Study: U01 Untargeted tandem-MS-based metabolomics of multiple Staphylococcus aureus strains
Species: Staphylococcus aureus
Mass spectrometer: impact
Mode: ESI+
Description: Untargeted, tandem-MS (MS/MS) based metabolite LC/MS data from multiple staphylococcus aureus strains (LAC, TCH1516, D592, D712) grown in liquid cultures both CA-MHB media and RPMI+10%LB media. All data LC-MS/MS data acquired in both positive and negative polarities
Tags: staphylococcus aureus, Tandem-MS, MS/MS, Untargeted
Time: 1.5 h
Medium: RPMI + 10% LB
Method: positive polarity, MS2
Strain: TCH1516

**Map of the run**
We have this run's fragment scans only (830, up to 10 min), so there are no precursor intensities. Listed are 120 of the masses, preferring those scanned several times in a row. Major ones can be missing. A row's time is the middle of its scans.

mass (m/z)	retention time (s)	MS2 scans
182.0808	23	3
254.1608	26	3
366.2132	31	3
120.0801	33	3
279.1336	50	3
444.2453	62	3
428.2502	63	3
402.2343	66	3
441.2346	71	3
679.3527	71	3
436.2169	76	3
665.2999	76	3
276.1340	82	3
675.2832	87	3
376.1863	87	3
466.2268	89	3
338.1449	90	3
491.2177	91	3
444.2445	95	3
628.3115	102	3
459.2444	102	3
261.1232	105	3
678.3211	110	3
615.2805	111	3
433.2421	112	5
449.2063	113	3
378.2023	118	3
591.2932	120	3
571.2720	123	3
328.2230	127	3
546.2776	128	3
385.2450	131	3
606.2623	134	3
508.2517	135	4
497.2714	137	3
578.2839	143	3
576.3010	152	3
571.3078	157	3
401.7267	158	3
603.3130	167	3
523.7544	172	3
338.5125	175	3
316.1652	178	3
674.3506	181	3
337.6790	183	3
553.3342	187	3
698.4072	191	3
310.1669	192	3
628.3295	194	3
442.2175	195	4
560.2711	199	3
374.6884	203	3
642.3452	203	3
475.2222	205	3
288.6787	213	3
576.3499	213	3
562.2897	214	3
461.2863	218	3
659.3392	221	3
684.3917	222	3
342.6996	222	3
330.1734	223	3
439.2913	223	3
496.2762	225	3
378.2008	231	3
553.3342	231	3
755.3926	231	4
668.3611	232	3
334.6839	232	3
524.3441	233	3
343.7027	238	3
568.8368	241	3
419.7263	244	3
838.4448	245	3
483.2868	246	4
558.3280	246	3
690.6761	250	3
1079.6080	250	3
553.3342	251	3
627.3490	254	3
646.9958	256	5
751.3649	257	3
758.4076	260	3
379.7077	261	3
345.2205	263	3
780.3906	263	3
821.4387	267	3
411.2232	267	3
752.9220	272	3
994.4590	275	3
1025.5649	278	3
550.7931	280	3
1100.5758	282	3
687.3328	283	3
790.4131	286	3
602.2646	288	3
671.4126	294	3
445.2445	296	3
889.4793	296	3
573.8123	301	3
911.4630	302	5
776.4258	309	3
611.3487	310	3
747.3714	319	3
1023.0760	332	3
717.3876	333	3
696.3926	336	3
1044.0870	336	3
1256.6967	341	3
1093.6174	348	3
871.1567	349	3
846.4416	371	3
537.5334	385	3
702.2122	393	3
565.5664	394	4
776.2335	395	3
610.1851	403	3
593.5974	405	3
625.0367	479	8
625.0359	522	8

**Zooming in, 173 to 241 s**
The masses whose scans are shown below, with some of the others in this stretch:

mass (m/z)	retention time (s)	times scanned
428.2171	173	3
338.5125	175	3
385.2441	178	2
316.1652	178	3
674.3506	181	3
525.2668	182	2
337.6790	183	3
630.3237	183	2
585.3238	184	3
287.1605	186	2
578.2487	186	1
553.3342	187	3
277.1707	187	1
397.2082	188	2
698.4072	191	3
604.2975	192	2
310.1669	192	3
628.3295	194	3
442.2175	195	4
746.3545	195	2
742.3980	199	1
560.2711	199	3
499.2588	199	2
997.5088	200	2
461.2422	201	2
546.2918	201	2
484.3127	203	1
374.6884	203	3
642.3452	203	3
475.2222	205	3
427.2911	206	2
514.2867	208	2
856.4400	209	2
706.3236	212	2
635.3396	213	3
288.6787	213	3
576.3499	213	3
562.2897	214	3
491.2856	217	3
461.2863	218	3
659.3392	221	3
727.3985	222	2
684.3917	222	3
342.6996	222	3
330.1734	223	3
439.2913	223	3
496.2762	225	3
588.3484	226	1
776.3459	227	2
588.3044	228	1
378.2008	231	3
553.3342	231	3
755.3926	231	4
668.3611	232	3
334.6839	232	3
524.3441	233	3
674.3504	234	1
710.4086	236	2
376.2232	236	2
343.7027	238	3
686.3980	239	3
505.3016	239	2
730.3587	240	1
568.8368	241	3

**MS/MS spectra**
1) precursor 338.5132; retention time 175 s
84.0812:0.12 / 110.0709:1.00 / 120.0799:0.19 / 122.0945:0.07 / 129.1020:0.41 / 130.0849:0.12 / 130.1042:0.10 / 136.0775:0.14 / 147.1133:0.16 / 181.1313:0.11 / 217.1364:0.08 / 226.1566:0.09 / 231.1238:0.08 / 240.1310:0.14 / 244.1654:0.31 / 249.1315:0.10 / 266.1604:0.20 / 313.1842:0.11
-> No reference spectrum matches. Formula: undetermined. Low-mass fragments fit 120.0799 C8H10N+, 84.0812 C5H10N+. Possible markers: 120.0799 (phenylalanine immonium).

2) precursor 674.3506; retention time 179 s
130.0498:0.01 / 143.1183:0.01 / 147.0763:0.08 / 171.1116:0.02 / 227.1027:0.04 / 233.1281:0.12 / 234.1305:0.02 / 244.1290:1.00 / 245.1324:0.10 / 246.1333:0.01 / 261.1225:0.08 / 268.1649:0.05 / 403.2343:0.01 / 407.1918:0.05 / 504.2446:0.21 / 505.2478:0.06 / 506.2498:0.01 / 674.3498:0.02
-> [M+H]+ of C32H47N7O9; a weak lead is CC(N)C(=O)NC(C(=O)N1CCCC1C(=O)NC(Cc1ccc(O)cc1)C(=O)N1CCCC1C(=O)NC(CCC(N)=O)C(=O)O)C(C)C or something close to it. Confidence 0.51.
Peak assignments: 147.0763 C5H11N2O3+ | 233.1281 C13H17N2O2+ | 261.1225 C14H17N2O3+ | 268.1649 C13H22N3O3+ | 674.3498 C32H48N7O9+ precursor

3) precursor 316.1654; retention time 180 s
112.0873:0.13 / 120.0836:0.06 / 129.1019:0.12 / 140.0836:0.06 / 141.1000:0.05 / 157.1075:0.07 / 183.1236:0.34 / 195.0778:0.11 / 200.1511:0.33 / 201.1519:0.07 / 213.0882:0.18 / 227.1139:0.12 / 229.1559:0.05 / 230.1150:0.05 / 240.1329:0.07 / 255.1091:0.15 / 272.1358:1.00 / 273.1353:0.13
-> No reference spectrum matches. Tentative formulas, best first: C17H22N3O3+ 0.56. The first would be C17H21N3O3 as [M+H]+. If C17H22N3O3+: peaks explained: 272.1358 C15H18N3O2+, 240.1329 C11H18N3O3+, 230.1150 C14H16NO2+, 129.1019 C6H13N2O+, 112.0873 C5H10N3+.

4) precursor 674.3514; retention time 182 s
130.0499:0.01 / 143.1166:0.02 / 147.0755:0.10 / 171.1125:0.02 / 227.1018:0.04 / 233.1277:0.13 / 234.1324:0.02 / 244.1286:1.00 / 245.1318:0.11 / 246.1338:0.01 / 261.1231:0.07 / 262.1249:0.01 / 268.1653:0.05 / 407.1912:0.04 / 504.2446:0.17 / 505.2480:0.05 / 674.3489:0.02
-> [M+H]+ of C32H47N7O9; a weak lead is CC(N)C(=O)NC(C(=O)N1CCCC1C(=O)NC(Cc1ccc(O)cc1)C(=O)N1CCCC1C(=O)NC(CCC(N)=O)C(=O)O)C(C)C or something close to it. Confidence 0.51.
Peak assignments: 147.0755 C5H11N2O3+ | 233.1277 C13H17N2O2+ | 261.1231 C14H17N2O3+ | 268.1653 C13H22N3O3+ | 674.3489 C32H48N7O9+ precursor

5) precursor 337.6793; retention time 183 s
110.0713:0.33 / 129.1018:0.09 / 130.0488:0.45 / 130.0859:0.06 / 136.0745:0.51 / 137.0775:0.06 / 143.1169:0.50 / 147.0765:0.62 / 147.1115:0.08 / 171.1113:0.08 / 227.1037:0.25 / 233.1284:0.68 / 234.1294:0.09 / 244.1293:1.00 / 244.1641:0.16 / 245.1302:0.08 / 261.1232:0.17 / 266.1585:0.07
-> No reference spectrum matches. Formula: undetermined.

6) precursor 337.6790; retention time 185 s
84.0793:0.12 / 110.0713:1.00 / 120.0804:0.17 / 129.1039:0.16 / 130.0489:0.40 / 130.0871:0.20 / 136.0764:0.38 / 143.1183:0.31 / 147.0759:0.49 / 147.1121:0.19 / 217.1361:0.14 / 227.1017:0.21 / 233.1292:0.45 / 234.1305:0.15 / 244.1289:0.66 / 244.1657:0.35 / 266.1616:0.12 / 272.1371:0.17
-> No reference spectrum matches. Formula: undetermined. Low-mass fragments fit 120.0804 C8H10N+, 84.0793 C5H10N+. Possible markers: 120.0804 (phenylalanine immonium).

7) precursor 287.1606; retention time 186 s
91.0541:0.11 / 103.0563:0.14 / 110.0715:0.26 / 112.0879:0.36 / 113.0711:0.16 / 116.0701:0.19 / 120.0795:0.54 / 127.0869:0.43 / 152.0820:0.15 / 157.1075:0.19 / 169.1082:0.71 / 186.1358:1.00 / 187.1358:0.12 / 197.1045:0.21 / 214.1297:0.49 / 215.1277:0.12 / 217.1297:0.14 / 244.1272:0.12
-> Tentative composition C13H23N2O5+. This spectrum alone may not be enough to confirm it. Confidence 0.58.
Peak assignments: 91.0541 C7H7+ | 113.0711 C5H9N2O+ | 116.0701 C5H10NO2+ | 120.0795 C8H10N+ | 127.0869 C6H11N2O+ | 215.1277 C11H19O4+ (C2H4N2O lost)

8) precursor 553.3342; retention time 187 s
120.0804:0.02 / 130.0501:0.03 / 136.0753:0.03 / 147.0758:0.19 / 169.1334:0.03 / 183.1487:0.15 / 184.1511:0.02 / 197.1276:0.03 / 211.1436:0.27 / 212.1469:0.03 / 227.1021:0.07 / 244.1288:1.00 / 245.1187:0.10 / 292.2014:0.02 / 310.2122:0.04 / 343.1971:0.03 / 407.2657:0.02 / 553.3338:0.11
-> [M+H]+ of C26H44N6O7; a weak lead is CC(C)CC(N)C(=O)N1CCCC1C(=O)NC(C(=O)N1CCCC1C(=O)NC(CCC(N)=O)C(=O)O)C(C)C or something close to it. Confidence 0.54.
Peak assignments: 147.0758 C5H11N2O3+ | 183.1487 C10H19N2O+ | 211.1436 C11H19N2O2+ | 244.1288 C10H18N3O4+ | 553.3338 C26H45N6O7+ precursor

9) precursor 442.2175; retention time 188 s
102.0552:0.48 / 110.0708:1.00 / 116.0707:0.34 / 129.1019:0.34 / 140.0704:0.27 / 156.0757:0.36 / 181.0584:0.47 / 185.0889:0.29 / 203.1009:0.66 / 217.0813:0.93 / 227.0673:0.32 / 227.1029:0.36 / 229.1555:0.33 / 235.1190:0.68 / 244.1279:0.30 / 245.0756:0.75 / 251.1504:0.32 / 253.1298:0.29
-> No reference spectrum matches. Formula: undetermined. Low-mass fragments fit 116.0707 C5H10NO2+, 102.0552 C4H8NO2+.

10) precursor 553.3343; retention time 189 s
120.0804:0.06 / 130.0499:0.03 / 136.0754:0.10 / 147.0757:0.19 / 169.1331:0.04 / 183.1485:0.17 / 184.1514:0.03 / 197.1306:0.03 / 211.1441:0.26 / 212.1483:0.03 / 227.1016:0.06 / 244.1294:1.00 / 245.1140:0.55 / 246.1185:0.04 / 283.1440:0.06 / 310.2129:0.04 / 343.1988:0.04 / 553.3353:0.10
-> [M+H]+ of C26H44N6O7; a weak lead is CC(C)CC(N)C(=O)N1CCCC1C(=O)NC(C(=O)N1CCCC1C(=O)NC(CCC(N)=O)C(=O)O)C(C)C or something close to it. Confidence 0.58.
Peak assignments: 120.0804 C8H10N+ | 136.0754 C8H10NO+ | 147.0757 C5H11N2O3+ | 183.1485 C10H19N2O+ | 211.1441 C11H19N2O2+ | 283.1440 C17H19N2O2+ | 553.3353 C26H45N6O7+ precursor

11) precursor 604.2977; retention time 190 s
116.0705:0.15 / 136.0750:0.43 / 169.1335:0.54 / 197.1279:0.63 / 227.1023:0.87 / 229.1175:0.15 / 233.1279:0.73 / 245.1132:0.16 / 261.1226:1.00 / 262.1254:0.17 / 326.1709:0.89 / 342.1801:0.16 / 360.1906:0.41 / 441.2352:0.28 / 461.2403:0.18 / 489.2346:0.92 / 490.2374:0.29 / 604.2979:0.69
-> Likely beta-casochemotide-1, CC(C)C(NC(=O)C1CCCN1C(=O)C(N)Cc1ccc(O)cc1)C(=O)NC(CCC(=O)O)C(=O)N1CCCC1C(=O)O or a close isomer (C29H41N5O9, [M+H]+). Confidence 0.74.
Peak assignments: 116.0705 C5H10NO2+ | 136.0750 C8H10NO+ | 169.1335 C9H17N2O+ | 197.1279 C10H17N2O2+ | 227.1023 C10H15N2O4+ | 229.1175 C10H17N2O4+ | 233.1279 C13H17N2O2+ | 245.1132 C10H17N2O5+ | 261.1226 C14H17N2O3+ | 342.1801 C19H24N3O3+ | 360.1906 C19H26N3O4+ | 604.2979 C29H42N5O9+ precursor

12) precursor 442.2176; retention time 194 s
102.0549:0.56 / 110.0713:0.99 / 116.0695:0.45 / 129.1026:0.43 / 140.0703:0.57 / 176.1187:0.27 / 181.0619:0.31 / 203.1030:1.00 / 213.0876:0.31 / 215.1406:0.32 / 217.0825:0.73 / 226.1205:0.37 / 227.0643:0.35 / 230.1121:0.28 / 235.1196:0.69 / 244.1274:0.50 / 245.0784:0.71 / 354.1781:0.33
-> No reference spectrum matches. Tentative formulas, best first: C20H32N3O8+ 0.15. Low-mass fragments fit 129.1026 C6H13N2O+, 116.0695 C5H10NO2+, 102.0549 C4H8NO2+.

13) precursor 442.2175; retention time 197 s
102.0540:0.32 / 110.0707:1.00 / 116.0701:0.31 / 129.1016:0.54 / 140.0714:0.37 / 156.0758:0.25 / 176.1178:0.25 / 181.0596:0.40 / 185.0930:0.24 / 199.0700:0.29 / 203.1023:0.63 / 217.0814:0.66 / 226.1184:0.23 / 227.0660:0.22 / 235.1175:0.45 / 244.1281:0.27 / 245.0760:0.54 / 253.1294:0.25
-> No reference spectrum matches. Tentative formulas, best first: C20H32N3O8+ 0.09. Low-mass fragments fit 116.0701 C5H10NO2+, 102.0540 C4H8NO2+.

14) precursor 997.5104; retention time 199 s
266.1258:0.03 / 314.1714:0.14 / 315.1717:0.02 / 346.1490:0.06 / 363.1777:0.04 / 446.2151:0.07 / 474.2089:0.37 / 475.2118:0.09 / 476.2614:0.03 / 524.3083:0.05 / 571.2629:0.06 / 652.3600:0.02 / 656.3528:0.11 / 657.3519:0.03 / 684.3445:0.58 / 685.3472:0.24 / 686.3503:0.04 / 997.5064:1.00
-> Likely formula C46H68N12O13 ([M+H]+, ion C46H69N12O13+). Confidence 0.73.
Ranked candidates for C46H68N12O13 [M+H]+: CC(C)CC(NC(=O)C1CCCN1C(=O)C(CCC(N)=O)NC(=O)C(Cc1cnc[nH]1)NC(=O)C1CCCN1C(=O)C1CCC(=O)N1)C(=O)N1CCCC1C(=O)N1CCCC1C(=O)NC(C(=O)O)C(C)O (in silico): 0.08 | CCC(C)C(NC(=O)C1CCCN1C(=O)C(CCC(N)=O)NC(=O)C(Cc1cnc[nH]1)NC(=O)C1CCCN1C(=O)C1CCC(=O)N1)C(=O)N1CCCC1C(=O)N1CCCC1C(=O)NC(C(=O)O)C(C)O (in silico): 0.03 | none of these: 0.89

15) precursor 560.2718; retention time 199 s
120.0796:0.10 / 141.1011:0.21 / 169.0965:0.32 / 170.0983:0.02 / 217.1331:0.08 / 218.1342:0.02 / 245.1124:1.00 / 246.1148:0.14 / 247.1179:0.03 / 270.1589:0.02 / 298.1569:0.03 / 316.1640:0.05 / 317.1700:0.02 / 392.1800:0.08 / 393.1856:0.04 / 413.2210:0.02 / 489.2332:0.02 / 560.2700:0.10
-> Likely CC(N)C(=O)N1CCCC1C(=O)NC(Cc1ccccc1)C(=O)N1CCCC1C(=O)NC(CCC(=O)O)C(=O)O or a close isomer (C27H37N5O8, [M+H]+). Confidence 0.78. Likely class: Polypeptides.
Peak assignments: 120.0796 C8H10N+ | 141.1011 C7H13N2O+ | 169.0965 C8H13N2O2+ | 217.1331 C13H17N2O+ | 245.1124 C10H17N2O5+ | 316.1640 C17H22N3O3+ | 392.1800 C19H26N3O6+ | 560.2700 C27H38N5O8+ precursor

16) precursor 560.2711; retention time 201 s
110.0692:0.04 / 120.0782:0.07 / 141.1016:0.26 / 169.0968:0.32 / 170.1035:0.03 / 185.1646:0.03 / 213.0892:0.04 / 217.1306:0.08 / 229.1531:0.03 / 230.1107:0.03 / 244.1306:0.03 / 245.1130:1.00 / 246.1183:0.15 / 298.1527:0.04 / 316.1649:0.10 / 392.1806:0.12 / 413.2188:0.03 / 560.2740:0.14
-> Likely CC(N)C(=O)N1CCCC1C(=O)NC(Cc1ccccc1)C(=O)N1CCCC1C(=O)NC(CCC(=O)O)C(=O)O or a close isomer (C27H37N5O8, [M+H]+). Confidence 0.76.
Peak assignments: 141.1016 C7H13N2O+ | 169.0968 C8H13N2O2+ | 213.0892 C14H13O2+ | 245.1130 C10H17N2O5+ | 316.1649 C17H22N3O3+ | 560.2740 C27H38N5O8+ precursor

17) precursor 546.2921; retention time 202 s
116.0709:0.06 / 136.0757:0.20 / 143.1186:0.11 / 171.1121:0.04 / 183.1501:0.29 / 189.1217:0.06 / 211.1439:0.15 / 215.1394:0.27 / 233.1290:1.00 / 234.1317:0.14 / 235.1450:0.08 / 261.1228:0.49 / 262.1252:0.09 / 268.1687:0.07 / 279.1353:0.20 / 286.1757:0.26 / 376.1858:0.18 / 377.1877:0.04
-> Likely formula C27H39N5O7 ([M+H]+, ion C27H40N5O7+). Confidence 0.88. Likely class: Polypeptides.
Peak assignments: 116.0709 C5H10NO2+ | 136.0757 C8H10NO+ | 171.1121 C8H15N2O2+ | 189.1217 C8H17N2O3+ | 211.1439 C11H19N2O2+ | 215.1394 C10H19N2O3+ | 233.1290 C13H17N2O2+ | 261.1228 C14H17N2O3+ | 268.1687 C18H22NO+ | 279.1353 C19H19O2+ | 286.1757 C13H24N3O4+

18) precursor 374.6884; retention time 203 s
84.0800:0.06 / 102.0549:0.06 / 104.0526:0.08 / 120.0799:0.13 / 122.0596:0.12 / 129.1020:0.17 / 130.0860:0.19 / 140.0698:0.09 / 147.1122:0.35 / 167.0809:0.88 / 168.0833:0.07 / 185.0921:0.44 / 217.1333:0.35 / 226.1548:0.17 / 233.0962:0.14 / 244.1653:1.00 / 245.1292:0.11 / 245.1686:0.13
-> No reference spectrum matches. Formula: undetermined. Low-mass fragments fit 120.0799 C8H10N+, 102.0549 C4H8NO2+, 84.0800 C5H10N+.

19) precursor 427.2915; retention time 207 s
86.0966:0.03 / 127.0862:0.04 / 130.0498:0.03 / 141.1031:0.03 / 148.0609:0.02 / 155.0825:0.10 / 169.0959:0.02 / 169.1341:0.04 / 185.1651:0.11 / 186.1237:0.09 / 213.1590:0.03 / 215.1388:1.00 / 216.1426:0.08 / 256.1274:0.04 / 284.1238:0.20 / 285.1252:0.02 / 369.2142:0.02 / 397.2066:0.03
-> Likely formula C21H38N4O5 ([M+H]+, ion C21H39N4O5+). Confidence 0.89.
Peak assignments: 127.0862 C6H11N2O+ | 185.1651 C10H21N2O+ | 186.1237 C8H16N3O2+ | 215.1388 C10H19N2O3+ | 256.1274 C11H18N3O4+ | 284.1238 C12H18N3O5+
Ranked candidates for C21H38N4O5 [M+H]+: CC(C)CC(NC(=O)C(N)C(C)C)C(=O)N1CCCC1C(=O)NC(C(=O)O)C(C)C: 0.17 | CCC(C)C(NC(=O)C(N)C(C)C)C(=O)N1CCCC1C(=O)NC(C(=O)O)C(C)C (in silico): 0.09 | none of these: 0.74

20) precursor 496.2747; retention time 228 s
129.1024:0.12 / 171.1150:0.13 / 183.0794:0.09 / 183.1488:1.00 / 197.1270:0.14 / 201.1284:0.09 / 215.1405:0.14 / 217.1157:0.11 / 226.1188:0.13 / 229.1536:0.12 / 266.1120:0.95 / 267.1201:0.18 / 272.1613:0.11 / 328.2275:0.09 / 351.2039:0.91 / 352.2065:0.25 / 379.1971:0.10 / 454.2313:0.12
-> Likely formula C23H37N5O7 ([M+H]+, ion C23H38N5O7+). This scan alone may not settle the call. Confidence 0.92.
Peak assignments: 129.1024 C6H13N2O+ | 171.1150 C13H15+ | 183.0794 C13H11O+ | 183.1488 C10H19N2O+ | 197.1270 C10H17N2O2+ | 229.1536 C11H21N2O3+ | 266.1120 C12H16N3O4+ | 267.1201 C14H19O5+ | 328.2275 C21H30NO2+ | 379.1971 C18H27N4O5+ | 454.2313 C20H32N5O7+ (C3H6 lost)
Ranked candidates for C23H37N5O7 [M+H]+: CCC(C)C(NC(=O)C1CCCN1C(=O)CNC(=O)C1CCC(=O)N1)C(=O)NC(C(=O)O)C(C)C (in silico): 0.13 | CC(C)CC(NC(=O)C1CCCN1C(=O)CNC(=O)C1CCC(=O)N1)C(=O)NC(C(=O)O)C(C)C (in silico): 0.03 | none of these: 0.84

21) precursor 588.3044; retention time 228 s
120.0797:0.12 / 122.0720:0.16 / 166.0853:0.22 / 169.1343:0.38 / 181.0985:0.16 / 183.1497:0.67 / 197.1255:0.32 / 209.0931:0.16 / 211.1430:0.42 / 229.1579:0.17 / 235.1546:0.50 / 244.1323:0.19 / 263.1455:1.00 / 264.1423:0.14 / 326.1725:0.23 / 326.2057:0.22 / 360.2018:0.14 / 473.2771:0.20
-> Likely formula C29H41N5O8 ([M+H]+, ion C29H42N5O8+). This scan alone may not settle the call. Confidence 0.89.
Peak assignments: 120.0797 C8H10N+ | 166.0853 C9H12NO2+ | 183.1497 C10H19N2O+ | 211.1430 C11H19N2O2+ | 229.1579 C16H21O+ | 244.1323 C15H18NO2+ | 326.1725 C20H24NO3+ | 326.2057 C16H28N3O4+
Ranked candidates for C29H41N5O8 [M+H]+: CC(C)C(NC(=O)C1CCCN1)C(=O)NC(CCC(=O)O)C(=O)N1CCCC1C(=O)NC(Cc1ccccc1)C(=O)O: 0.40 | none of these: 0.60

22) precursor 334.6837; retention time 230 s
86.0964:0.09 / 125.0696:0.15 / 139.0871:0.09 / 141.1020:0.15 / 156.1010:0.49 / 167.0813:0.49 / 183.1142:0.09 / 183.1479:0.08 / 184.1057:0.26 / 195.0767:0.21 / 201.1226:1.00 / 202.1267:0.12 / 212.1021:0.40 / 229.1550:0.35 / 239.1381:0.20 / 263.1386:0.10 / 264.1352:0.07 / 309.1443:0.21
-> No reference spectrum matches. Formula: undetermined. Low-mass fragments fit 86.0964 C5H12N+.

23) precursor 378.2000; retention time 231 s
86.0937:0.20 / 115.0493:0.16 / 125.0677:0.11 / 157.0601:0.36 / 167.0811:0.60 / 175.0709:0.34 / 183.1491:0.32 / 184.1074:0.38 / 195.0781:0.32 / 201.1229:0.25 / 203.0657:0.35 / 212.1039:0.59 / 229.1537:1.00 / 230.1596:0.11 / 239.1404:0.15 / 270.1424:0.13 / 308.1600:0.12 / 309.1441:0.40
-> Reads as magnesium adduct ion (MgC18H30N2O5+). Confidence 0.60.

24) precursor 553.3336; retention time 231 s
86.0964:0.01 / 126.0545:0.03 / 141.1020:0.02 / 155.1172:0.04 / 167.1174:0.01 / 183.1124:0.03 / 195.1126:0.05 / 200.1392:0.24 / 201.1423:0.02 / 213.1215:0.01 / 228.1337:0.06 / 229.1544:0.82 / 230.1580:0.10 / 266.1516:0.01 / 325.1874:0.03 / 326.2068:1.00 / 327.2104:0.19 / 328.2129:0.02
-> [M+H]+ of C26H44N6O7; a weak lead is CCC(C)C(NC(=O)C(N)CC(N)=O)C(=O)N1CCCC1C(=O)N1CCCC1C(=O)NC(CC(C)C)C(=O)O or something close to it. Confidence 0.52.
Peak assignments: 195.1126 C10H15N2O2+ | 200.1392 C9H18N3O2+ | 228.1337 C10H18N3O3+ | 229.1544 C11H21N2O3+ | 326.2068 C16H28N3O4+

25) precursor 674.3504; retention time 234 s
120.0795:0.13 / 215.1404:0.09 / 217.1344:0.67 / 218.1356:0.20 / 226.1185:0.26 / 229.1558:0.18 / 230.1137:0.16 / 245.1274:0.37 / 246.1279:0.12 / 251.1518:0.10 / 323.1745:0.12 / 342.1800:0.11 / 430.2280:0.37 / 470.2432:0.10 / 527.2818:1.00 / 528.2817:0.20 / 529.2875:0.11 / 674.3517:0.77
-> Likely CC(C)C(NC(=O)C(CO)NC(=O)C(CCC(N)=O)NC(=O)C1CCCN1C(=O)C1CCCN1C(=O)C(N)Cc1ccccc1)C(=O)O or a close isomer (C32H47N7O9, [M+H]+). Confidence 0.72. Likely class: Polypeptides.
Peak assignments: 120.0795 C8H10N+ | 217.1344 C13H17N2O+ | 226.1185 C10H16N3O3+ | 245.1274 C14H17N2O2+ | 251.1518 C17H19N2+ | 323.1745 C20H23N2O2+ | 342.1800 C19H24N3O3+ | 674.3517 C32H48N7O9+ precursor

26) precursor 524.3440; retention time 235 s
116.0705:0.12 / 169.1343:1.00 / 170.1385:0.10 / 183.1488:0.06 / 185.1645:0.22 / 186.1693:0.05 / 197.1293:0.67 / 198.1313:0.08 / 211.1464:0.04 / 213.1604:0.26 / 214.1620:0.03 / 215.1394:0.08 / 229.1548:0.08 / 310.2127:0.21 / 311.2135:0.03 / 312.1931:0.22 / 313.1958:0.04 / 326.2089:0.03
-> Likely formula C26H45N5O6 ([M+H]+, ion C26H46N5O6+).

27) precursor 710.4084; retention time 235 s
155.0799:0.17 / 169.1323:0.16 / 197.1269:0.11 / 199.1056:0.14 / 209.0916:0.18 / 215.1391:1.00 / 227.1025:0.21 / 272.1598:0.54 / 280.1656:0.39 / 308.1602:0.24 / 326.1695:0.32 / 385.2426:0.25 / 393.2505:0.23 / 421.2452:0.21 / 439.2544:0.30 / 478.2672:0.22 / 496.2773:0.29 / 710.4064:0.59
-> [M+H]+ of C33H55N7O10; a weak lead is CC(C)CC(NC(=O)C(NC(=O)C1CCCN1C(=O)C(N)CCC(=O)O)C(C)C)C(=O)NCC(=O)N1CCCC1C(=O)NC(C(=O)O)C(C)C or something close to it. Confidence 0.66.
Peak assignments: 155.0799 C7H11N2O2+ | 169.1323 C9H17N2O+ | 197.1269 C10H17N2O2+ | 209.0916 C10H13N2O3+ | 215.1391 C10H19N2O3+ | 421.2452 C21H33N4O5+ | 478.2672 C23H36N5O6+ | 496.2773 C23H38N5O7+ | 710.4064 C33H56N7O10+ precursor

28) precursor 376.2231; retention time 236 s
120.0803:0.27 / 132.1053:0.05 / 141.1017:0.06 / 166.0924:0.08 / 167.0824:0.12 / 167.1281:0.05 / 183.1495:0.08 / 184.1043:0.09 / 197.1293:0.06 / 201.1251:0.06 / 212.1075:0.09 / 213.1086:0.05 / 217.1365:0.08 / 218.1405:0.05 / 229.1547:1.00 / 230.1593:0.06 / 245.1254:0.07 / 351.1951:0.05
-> Tentative composition C20H30N3O4+. Confidence 0.60.
Peak assignments: 120.0803 C8H10N+ | 141.1017 C7H13N2O+ | 183.1495 C10H19N2O+ | 212.1075 C14H14NO+ | 229.1547 C11H21N2O3+ | 245.1254 C14H17N2O2+
Ranked candidates for C20H29N3O4 [M+H]+: Phe-Pro-Ile, CCC(C)C(NC(=O)C1CCCN1C(=O)C(N)Cc1ccccc1)C(=O)O: 0.38 | CC(C)C(NC(=O)C1CCN(C(=O)C(N)Cc2ccccc2)CC1)C(=O)O: 0.08 | none of these: 0.54

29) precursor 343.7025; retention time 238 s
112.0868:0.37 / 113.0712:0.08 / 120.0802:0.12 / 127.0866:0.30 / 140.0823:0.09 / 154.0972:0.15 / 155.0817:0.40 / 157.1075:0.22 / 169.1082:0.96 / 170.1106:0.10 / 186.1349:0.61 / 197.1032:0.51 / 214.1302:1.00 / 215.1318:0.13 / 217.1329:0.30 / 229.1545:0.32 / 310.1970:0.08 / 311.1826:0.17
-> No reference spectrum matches. Formula: undetermined. Low-mass fragments fit 120.0802 C8H10N+, 113.0712 C5H9N2O+.

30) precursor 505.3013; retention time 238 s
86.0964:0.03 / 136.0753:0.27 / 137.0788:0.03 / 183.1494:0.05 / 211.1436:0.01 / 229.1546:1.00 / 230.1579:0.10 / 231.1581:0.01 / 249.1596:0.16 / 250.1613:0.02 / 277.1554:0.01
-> [M+H]+ of C26H40N4O6; a weak lead is CCC(C)C(NC(=O)C1CCCN1C(=O)C(NC(=O)C(N)Cc1ccc(O)cc1)C(C)CC)C(=O)O or something close to it. Confidence 0.53. Likely class: Polypeptides.
Peak assignments: 136.0753 C8H10NO+ | 183.1494 C10H19N2O+ | 229.1546 C11H21N2O3+ | 249.1596 C14H21N2O2+
Ranked candidates for C26H40N4O6 [M+H]+: CCC(C)C(NC(=O)C1CCCN1C(=O)C(NC(=O)C(N)Cc1ccc(O)cc1)C(C)CC)C(=O)O: 0.38 | CCC(C)C(NC(=O)C1CCCN1C(=O)C(CC(C)C)NC(=O)C(N)Cc1ccc(O)cc1)C(=O)O (in silico): 0.03 | CCC(C)C(NC(=O)C(N)Cc1ccc(O)cc1)C(=O)N1CCCC1C(=O)NC(CC(C)C)C(=O)O (in silico): 0.03 | none of these: 0.56

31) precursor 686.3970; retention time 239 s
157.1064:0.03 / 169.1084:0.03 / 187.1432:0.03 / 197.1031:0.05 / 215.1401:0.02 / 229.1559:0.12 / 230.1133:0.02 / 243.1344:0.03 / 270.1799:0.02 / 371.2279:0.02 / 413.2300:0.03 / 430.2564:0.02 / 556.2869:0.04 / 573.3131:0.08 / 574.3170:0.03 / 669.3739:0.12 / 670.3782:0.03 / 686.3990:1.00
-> [M+H]+ of C33H51N9O7; a weak lead is CCC(C)C(NC(=O)C1CCCN1C(=O)C(Cc1ccccc1)NC(=O)C1CCCN1C(=O)CNC(=O)C(N)CCCNC(=N)N)C(=O)O or something close to it. Confidence 0.62.
Peak assignments: 169.1084 C7H13N4O+ | 187.1432 C9H19N2O2+ | 197.1031 C8H13N4O2+ | 270.1799 C13H24N3O3+ | 669.3739 C33H49N8O7+ (NH3 lost) | 686.3990 C33H52N9O7+ precursor

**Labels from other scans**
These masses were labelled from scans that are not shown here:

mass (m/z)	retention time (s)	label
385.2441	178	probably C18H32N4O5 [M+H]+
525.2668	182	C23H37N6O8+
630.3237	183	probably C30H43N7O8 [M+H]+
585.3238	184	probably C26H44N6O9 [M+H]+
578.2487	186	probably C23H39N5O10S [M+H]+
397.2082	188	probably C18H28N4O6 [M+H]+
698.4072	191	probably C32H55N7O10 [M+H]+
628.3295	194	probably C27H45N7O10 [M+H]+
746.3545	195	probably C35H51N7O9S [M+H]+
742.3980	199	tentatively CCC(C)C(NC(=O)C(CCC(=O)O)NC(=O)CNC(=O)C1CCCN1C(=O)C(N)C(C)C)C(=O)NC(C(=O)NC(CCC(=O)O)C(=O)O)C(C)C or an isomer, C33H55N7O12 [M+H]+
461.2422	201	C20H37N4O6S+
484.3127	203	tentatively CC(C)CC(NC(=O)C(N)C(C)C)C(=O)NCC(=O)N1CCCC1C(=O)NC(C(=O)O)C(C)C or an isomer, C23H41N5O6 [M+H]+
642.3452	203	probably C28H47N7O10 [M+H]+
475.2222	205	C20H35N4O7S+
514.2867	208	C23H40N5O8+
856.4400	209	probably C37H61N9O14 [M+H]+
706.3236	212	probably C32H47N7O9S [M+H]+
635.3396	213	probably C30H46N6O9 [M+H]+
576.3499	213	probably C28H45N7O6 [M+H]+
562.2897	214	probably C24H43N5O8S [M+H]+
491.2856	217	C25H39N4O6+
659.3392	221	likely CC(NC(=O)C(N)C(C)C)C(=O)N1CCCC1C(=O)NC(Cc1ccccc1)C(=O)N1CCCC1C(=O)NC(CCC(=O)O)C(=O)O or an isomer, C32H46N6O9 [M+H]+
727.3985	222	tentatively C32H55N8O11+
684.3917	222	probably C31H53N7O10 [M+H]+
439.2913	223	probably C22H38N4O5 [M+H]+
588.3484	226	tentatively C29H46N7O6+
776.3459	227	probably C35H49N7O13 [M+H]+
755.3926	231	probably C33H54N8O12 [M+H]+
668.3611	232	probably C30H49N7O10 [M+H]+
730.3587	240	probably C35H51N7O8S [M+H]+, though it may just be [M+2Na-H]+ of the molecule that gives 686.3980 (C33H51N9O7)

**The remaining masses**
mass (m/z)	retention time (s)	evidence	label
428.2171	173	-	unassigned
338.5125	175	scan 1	unassigned
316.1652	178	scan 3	unassigned
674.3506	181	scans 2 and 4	tentatively CC(N)C(=O)NC(C(=O)N1CCCC1C(=O)NC(Cc1ccc(O)cc1)C(=O)N1CCCC1C(=O)NC(CCC(N)=O)C(=O)O)C(C)C or an isomer, C32H47N7O9 [M+H]+
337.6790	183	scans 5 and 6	unassigned
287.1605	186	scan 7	tentatively C13H23N2O5+
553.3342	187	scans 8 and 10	tentatively CC(C)CC(N)C(=O)N1CCCC1C(=O)NC(C(=O)N1CCCC1C(=O)NC(CCC(N)=O)C(=O)O)C(C)C or an isomer, C26H44N6O7 [M+H]+
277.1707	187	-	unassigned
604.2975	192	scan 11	likely beta-casochemotide-1 or an isomer, C29H41N5O9 [M+H]+
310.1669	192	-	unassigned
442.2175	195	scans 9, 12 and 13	unassigned
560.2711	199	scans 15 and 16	likely CC(N)C(=O)N1CCCC1C(=O)NC(Cc1ccccc1)C(=O)N1CCCC1C(=O)NC(CCC(=O)O)C(=O)O or an isomer, C27H37N5O8 [M+H]+
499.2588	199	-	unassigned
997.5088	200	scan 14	probably C46H68N12O13 [M+H]+
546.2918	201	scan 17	probably C27H39N5O7 [M+H]+
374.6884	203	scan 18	unassigned
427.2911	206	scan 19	probably C21H38N4O5 [M+H]+
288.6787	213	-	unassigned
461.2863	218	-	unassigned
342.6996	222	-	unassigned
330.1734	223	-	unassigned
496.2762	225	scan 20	probably C23H37N5O7 [M+H]+
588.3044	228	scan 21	probably C29H41N5O8 [M+H]+
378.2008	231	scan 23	probably a magnesium adduct ion
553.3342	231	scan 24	tentatively CCC(C)C(NC(=O)C(N)CC(N)=O)C(=O)N1CCCC1C(=O)N1CCCC1C(=O)NC(CC(C)C)C(=O)O or an isomer, C26H44N6O7 [M+H]+
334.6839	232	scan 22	unassigned
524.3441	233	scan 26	probably C26H45N5O6 [M+H]+
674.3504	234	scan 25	likely CC(C)C(NC(=O)C(CO)NC(=O)C(CCC(N)=O)NC(=O)C1CCCN1C(=O)C1CCCN1C(=O)C(N)Cc1ccccc1)C(=O)O or an isomer, C32H47N7O9 [M+H]+
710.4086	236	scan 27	tentatively CC(C)CC(NC(=O)C(NC(=O)C1CCCN1C(=O)C(N)CCC(=O)O)C(C)C)C(=O)NCC(=O)N1CCCC1C(=O)NC(C(=O)O)C(C)C or an isomer, C33H55N7O10 [M+H]+
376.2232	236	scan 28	tentatively C20H30N3O4+
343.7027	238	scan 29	unassigned
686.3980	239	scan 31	tentatively CCC(C)C(NC(=O)C1CCCN1C(=O)C(Cc1ccccc1)NC(=O)C1CCCN1C(=O)CNC(=O)C(N)CCCNC(=N)N)C(=O)O or an isomer, C33H51N9O7 [M+H]+
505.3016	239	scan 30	tentatively CCC(C)C(NC(=O)C1CCCN1C(=O)C(NC(=O)C(N)Cc1ccc(O)cc1)C(C)CC)C(=O)O or an isomer, C26H40N4O6 [M+H]+
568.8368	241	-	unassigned